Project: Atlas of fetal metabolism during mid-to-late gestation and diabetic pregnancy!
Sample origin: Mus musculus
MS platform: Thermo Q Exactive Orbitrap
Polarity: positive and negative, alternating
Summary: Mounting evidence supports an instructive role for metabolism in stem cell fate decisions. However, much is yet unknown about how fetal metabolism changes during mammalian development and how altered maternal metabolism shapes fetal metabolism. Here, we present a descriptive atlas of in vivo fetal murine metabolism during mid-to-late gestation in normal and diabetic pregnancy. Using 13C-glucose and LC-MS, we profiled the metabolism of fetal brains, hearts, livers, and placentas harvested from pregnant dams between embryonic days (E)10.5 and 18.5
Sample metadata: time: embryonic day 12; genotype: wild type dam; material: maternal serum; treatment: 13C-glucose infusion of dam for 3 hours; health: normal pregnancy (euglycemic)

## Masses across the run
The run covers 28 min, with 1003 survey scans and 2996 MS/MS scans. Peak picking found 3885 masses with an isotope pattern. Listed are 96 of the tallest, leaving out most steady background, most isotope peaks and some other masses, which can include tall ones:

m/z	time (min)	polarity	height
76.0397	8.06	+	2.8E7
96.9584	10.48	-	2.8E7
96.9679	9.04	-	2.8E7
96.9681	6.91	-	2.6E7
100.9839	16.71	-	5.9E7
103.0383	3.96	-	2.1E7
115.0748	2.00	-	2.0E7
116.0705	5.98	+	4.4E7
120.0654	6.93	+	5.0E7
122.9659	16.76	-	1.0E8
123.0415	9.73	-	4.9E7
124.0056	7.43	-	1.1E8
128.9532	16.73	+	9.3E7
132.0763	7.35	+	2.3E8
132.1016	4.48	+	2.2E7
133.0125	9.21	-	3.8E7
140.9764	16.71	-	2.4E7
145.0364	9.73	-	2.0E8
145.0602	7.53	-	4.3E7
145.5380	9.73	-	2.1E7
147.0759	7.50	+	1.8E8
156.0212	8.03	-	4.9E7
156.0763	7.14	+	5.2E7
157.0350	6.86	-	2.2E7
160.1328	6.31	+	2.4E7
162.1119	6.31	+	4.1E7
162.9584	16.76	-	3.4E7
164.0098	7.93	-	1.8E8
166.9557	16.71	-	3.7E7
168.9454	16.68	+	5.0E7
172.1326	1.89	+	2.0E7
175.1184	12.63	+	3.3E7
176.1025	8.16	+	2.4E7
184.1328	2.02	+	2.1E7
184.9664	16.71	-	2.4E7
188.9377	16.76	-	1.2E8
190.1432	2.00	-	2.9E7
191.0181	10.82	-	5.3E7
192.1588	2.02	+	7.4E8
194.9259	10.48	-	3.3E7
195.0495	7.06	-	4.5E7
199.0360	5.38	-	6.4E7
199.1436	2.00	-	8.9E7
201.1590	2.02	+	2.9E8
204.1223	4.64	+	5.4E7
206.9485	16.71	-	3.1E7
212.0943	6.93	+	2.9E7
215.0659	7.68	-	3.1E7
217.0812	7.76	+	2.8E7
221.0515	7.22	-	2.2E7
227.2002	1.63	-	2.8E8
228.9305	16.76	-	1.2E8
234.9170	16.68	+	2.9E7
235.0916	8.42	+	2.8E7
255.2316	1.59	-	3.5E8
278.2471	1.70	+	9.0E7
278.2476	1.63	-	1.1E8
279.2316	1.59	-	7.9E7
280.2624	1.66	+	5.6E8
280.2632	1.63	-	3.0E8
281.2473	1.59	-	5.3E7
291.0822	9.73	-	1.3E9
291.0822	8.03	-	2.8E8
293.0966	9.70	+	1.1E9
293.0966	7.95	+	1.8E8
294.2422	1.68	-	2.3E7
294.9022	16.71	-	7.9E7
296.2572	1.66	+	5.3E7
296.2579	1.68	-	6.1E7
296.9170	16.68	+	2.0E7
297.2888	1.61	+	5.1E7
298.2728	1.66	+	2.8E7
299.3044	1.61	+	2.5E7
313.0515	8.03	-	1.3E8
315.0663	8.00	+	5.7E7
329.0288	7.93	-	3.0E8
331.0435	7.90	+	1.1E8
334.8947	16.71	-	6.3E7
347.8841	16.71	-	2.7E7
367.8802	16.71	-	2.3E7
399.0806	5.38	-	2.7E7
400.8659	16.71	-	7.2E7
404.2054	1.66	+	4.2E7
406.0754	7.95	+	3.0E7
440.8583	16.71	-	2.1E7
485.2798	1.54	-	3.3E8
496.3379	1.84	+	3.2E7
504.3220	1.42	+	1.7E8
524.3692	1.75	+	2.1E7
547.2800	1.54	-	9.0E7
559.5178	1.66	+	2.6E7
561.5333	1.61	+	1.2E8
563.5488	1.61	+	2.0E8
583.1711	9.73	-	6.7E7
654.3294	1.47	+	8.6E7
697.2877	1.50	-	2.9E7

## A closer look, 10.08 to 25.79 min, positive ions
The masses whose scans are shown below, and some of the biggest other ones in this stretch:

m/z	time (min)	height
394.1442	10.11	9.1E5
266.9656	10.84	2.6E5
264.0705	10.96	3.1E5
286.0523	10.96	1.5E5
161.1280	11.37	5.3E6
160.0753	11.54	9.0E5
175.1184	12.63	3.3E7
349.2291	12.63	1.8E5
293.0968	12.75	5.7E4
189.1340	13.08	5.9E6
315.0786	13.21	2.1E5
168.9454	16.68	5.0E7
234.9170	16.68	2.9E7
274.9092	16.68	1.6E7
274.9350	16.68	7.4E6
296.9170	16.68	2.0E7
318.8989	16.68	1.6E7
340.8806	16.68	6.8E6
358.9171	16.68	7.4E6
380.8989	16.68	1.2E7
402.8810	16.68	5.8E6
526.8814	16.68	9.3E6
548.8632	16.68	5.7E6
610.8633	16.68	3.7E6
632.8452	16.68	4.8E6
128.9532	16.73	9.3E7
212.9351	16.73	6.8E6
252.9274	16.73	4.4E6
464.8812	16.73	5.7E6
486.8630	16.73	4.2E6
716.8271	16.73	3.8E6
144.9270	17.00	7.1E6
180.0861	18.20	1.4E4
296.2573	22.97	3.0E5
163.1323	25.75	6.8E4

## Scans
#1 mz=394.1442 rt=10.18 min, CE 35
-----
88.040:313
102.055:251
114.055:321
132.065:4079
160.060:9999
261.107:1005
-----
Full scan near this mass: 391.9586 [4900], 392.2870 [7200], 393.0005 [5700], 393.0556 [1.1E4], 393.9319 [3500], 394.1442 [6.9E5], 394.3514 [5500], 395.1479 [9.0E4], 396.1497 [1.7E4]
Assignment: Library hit: Pentetic acid; C14H23N3O10; [M+H]+; C(C(=O)O)N(CCN(CCN(CC(=O)O)CC(=O)O)CC(=O)O)CC(=O)O.
Assigned peaks: 88.040 C3H6NO2+; 102.055 C4H8NO2+; 114.055 C5H8NO2+; 132.065 C5H10NO3+; 160.060 C6H10NO4+ (*CCN(CC(=O)O)CC(=O)O); 261.107 C10H17N2O6+ (*CCN(CCN(CC(=O)O)CC(=O)O)CC(=O)O)

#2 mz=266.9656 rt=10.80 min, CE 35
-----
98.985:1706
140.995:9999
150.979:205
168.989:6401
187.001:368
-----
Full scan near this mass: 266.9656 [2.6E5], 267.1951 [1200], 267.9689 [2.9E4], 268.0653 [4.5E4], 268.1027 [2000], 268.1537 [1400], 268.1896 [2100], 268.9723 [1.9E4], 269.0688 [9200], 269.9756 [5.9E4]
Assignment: [M+H]+ of C3H8O10P2, probably 2,3-Bisphosphoglyceric acid, O=C(O)C(COP(=O)(O)O)OP(=O)(O)O. (p = 0.76).
Assigned peaks: 98.985 H4O4P+; 140.995 C2H6O5P+; 168.989 C3H6O6P+
Structure candidates for C3H8O10P2 [M+H]+, most likely first: 2,3-Bisphosphoglyceric acid, O=C(O)C(COP(=O)(O)O)OP(=O)(O)O: 0.76; 1,3-Bisphosphoglyceric acid, O=C(OP(=O)(O)O)C(O)COP(=O)(O)O: 0.09; (1,2-dihydroxy-3-oxo-3-phosphonooxypropyl)phosphonic acid, O=C(OP(=O)(O)O)C(O)C(O)P(=O)(O)O: 0.03; none of these: 0.12

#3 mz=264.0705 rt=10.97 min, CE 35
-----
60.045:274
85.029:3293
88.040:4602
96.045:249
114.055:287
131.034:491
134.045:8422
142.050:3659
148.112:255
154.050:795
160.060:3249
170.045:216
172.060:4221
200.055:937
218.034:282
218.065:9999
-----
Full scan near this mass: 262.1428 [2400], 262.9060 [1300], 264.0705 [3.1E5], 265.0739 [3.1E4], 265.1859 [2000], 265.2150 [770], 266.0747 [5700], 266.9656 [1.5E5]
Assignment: Tentatively 2-[bis(carboxymethyl)amino]pentanedioic acid, O=C(O)CCC(C(=O)O)N(CC(=O)O)CC(=O)O (C9H13NO8, [M+H]+). (p = 0.53).
Assigned peaks: 85.029 C4H5O2+; 88.040 C3H6NO2+; 131.034 C5H7O4+; 134.045 C4H8NO4+; 142.050 C6H8NO3+; 154.050 C7H8NO3+; 160.060 C6H10NO4+; 172.060 C7H10NO4+; 200.055 C8H10NO5+; 218.065 C8H12NO6+
Structure candidates for C9H13NO8 [M+H]+, most likely first: 2-[bis(carboxymethyl)amino]pentanedioic acid, O=C(O)CCC(C(=O)O)N(CC(=O)O)CC(=O)O: 0.53; 2-[bis(formyloxymethyl)amino]pentanedioic acid, O=COCN(COC=O)C(CCC(=O)O)C(=O)O: 0.05; none of these: 0.42

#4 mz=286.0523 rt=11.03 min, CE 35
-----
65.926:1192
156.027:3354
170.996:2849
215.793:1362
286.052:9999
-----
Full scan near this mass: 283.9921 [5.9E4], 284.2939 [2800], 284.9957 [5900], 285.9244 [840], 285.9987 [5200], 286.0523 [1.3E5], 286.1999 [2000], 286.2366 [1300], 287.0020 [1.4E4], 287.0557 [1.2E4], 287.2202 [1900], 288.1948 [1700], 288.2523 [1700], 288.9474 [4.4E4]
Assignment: Elutes with scan 3, and the two masses fit one molecule, C9H13NO8, as [M+H]+ there and [M+Na]+ here. So this ion is probably C9H13NNaO8+.

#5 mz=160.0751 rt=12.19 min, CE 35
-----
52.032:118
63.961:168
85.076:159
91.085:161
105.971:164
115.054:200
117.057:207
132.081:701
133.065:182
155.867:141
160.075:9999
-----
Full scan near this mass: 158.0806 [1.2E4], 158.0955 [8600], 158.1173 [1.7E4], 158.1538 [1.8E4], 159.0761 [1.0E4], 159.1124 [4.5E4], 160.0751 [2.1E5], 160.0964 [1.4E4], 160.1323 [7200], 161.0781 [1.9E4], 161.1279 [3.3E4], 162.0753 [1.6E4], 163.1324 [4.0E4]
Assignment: Composition C10H10NO+; not identified further. (p = 0.99).
Assigned peaks: 115.054 C9H7+; 117.057 C8H7N+•; 132.081 C9H10N+; 133.065 C9H9O+; 160.075 precursor

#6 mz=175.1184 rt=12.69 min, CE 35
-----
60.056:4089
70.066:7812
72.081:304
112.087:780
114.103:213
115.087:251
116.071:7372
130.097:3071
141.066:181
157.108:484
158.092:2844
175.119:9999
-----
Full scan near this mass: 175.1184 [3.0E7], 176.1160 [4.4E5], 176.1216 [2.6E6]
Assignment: Level 2: Arginine | C6H14N4O2 | [M+H]+ | N=C(N)NCCCC(N)C(=O)O.
Assigned peaks: 70.066 C4H8N+; 72.081 C4H10N+; 112.087 C5H10N3+; 114.103 C5H12N3+; 115.087 C5H11N2O+; 116.071 C5H10NO2+ (*CCCC(N)C(=O)O); 130.097 C5H12N3O+; 157.108 C6H13N4O+; 158.092 C6H12N3O2+; 175.119 precursor

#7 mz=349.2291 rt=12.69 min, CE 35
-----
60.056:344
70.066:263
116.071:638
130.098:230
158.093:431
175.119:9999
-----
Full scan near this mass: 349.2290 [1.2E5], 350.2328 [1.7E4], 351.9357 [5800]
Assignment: Appears at about the same time as scan 6, and together they fit one molecule, C6H14N4O2, as [M+H]+ there and [2M+H]+ here. So this ion is probably C12H29N8O4+.
Assigned peaks: 116.071 C5H10NO2+; 158.093 C6H12N3O2+; 175.119 C6H15N4O2+

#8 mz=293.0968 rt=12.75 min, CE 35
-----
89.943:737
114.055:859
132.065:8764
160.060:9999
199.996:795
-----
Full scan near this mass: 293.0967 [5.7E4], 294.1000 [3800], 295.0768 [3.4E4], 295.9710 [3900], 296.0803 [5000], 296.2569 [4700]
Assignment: Likely EDTA, O=C(O)CN(CCN(CC(=O)O)CC(=O)O)CC(=O)O or a close isomer (C10H16N2O8, [M+H]+). (p = 0.84). Likely class: Carboxylic acids and derivatives.
Assigned peaks: 114.055 C5H8NO2+; 132.065 C5H10NO3+; 160.060 C6H10NO4+
Structure candidates for C10H16N2O8 [M+H]+, most likely first: EDTA, O=C(O)CN(CCN(CC(=O)O)CC(=O)O)CC(=O)O: 0.47; none of these: 0.53

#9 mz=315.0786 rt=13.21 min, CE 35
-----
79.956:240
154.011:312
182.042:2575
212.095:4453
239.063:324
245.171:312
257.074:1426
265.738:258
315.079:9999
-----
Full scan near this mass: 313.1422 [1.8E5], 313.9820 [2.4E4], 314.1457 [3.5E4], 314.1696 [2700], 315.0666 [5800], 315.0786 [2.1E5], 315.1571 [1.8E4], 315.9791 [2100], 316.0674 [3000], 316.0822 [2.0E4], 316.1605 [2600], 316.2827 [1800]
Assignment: Composition C10H16N2NaO8+; not identified further.

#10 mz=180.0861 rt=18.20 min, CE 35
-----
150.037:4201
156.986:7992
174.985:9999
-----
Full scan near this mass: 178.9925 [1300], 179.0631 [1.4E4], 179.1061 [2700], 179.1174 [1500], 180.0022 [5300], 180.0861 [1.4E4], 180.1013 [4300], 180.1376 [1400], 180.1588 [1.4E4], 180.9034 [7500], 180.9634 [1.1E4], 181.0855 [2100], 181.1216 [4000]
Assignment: Ion formula probably C6H14NO5+. Some main peaks are unassigned, so the spectrum may be mixed. The spectrum may be mixed.

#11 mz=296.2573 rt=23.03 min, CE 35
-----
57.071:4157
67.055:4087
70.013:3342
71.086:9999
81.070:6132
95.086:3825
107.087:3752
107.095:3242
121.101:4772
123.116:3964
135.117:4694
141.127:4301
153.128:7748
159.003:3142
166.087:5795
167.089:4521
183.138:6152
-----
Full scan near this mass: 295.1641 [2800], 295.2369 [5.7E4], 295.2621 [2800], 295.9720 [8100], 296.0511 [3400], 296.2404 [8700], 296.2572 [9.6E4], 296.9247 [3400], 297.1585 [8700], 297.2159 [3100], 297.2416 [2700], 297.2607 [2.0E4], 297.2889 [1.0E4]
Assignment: Composition C18H34NO2+; not identified further. (p = 0.99).
Assigned peaks: 57.071 C4H9+; 67.055 C5H7+; 71.086 C5H11+; 81.070 C6H9+; 95.086 C7H11+; 121.101 C9H13+; 123.116 C9H15+; 135.117 C10H15+; 141.127 C9H17O+; 153.128 C10H17O+; 183.138 C11H19O2+

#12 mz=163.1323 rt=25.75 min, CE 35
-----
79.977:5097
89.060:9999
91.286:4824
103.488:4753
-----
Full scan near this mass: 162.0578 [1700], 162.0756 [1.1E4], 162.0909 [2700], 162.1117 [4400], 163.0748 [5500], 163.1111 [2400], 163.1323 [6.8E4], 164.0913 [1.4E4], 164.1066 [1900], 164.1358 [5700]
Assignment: Composition C8H19O3+; not identified further. This scan alone may not settle the call. Some main peaks are unassigned, so the spectrum may be mixed.

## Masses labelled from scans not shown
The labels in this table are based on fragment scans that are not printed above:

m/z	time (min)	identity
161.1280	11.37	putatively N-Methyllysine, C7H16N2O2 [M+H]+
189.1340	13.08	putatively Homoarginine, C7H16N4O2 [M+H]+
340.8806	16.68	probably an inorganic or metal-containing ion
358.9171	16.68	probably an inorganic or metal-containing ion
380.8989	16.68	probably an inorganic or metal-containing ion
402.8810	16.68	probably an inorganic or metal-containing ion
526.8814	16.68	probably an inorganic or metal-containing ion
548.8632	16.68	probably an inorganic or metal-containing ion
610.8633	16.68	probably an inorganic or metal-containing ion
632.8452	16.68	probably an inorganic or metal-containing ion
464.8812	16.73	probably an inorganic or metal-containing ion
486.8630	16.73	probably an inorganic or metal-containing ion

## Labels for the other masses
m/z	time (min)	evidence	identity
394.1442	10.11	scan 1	putatively Pentetic acid, C14H23N3O10 [M+H]+, usually a lab contaminant
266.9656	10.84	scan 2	likely 2,3-Bisphosphoglyceric acid, C3H8O10P2 [M+H]+
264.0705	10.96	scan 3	tentatively 2-[bis(carboxymethyl)amino]pentanedioic acid, C9H13NO8 [M+H]+
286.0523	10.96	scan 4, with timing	probably [M+Na]+ of the molecule that gives 264.0705 (tentatively 2-[bis(carboxymethyl)amino]pentanedioic acid)
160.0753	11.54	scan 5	C10H10NO+
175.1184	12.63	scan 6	putatively Arginine, C6H14N4O2 [M+H]+
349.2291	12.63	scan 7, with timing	probably [2M+H]+ of the molecule that gives 175.1184 (putatively Arginine)
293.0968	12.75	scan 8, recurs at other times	likely EDTA or an isomer, C10H16N2O8 [M+H]+, usually a lab contaminant (perhaps background, or a peak's tail)
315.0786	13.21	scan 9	probably C10H16N2NaO8+
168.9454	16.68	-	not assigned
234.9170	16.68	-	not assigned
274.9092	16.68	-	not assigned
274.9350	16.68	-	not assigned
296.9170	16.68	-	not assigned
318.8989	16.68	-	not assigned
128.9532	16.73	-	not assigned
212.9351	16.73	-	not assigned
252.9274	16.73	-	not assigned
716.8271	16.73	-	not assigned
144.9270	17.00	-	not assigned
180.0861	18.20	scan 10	tentatively C6H14NO5+ (the spectrum may be mixed)
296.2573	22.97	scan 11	C18H34NO2+
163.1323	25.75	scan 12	probably C8H19O3+ (the spectrum may be mixed)

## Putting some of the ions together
- At 10.96 min, 2 masses probably come from one molecule, tentatively 2-[bis(carboxymethyl)amino]pentanedioic acid (C9H13NO8): 264.0705 [M+H]+ and 286.0523 [M+Na]+.
- At 12.63 min, 2 masses probably come from one molecule, putatively Arginine (C6H14N4O2): 175.1184 [M+H]+ and 349.2291 [2M+H]+.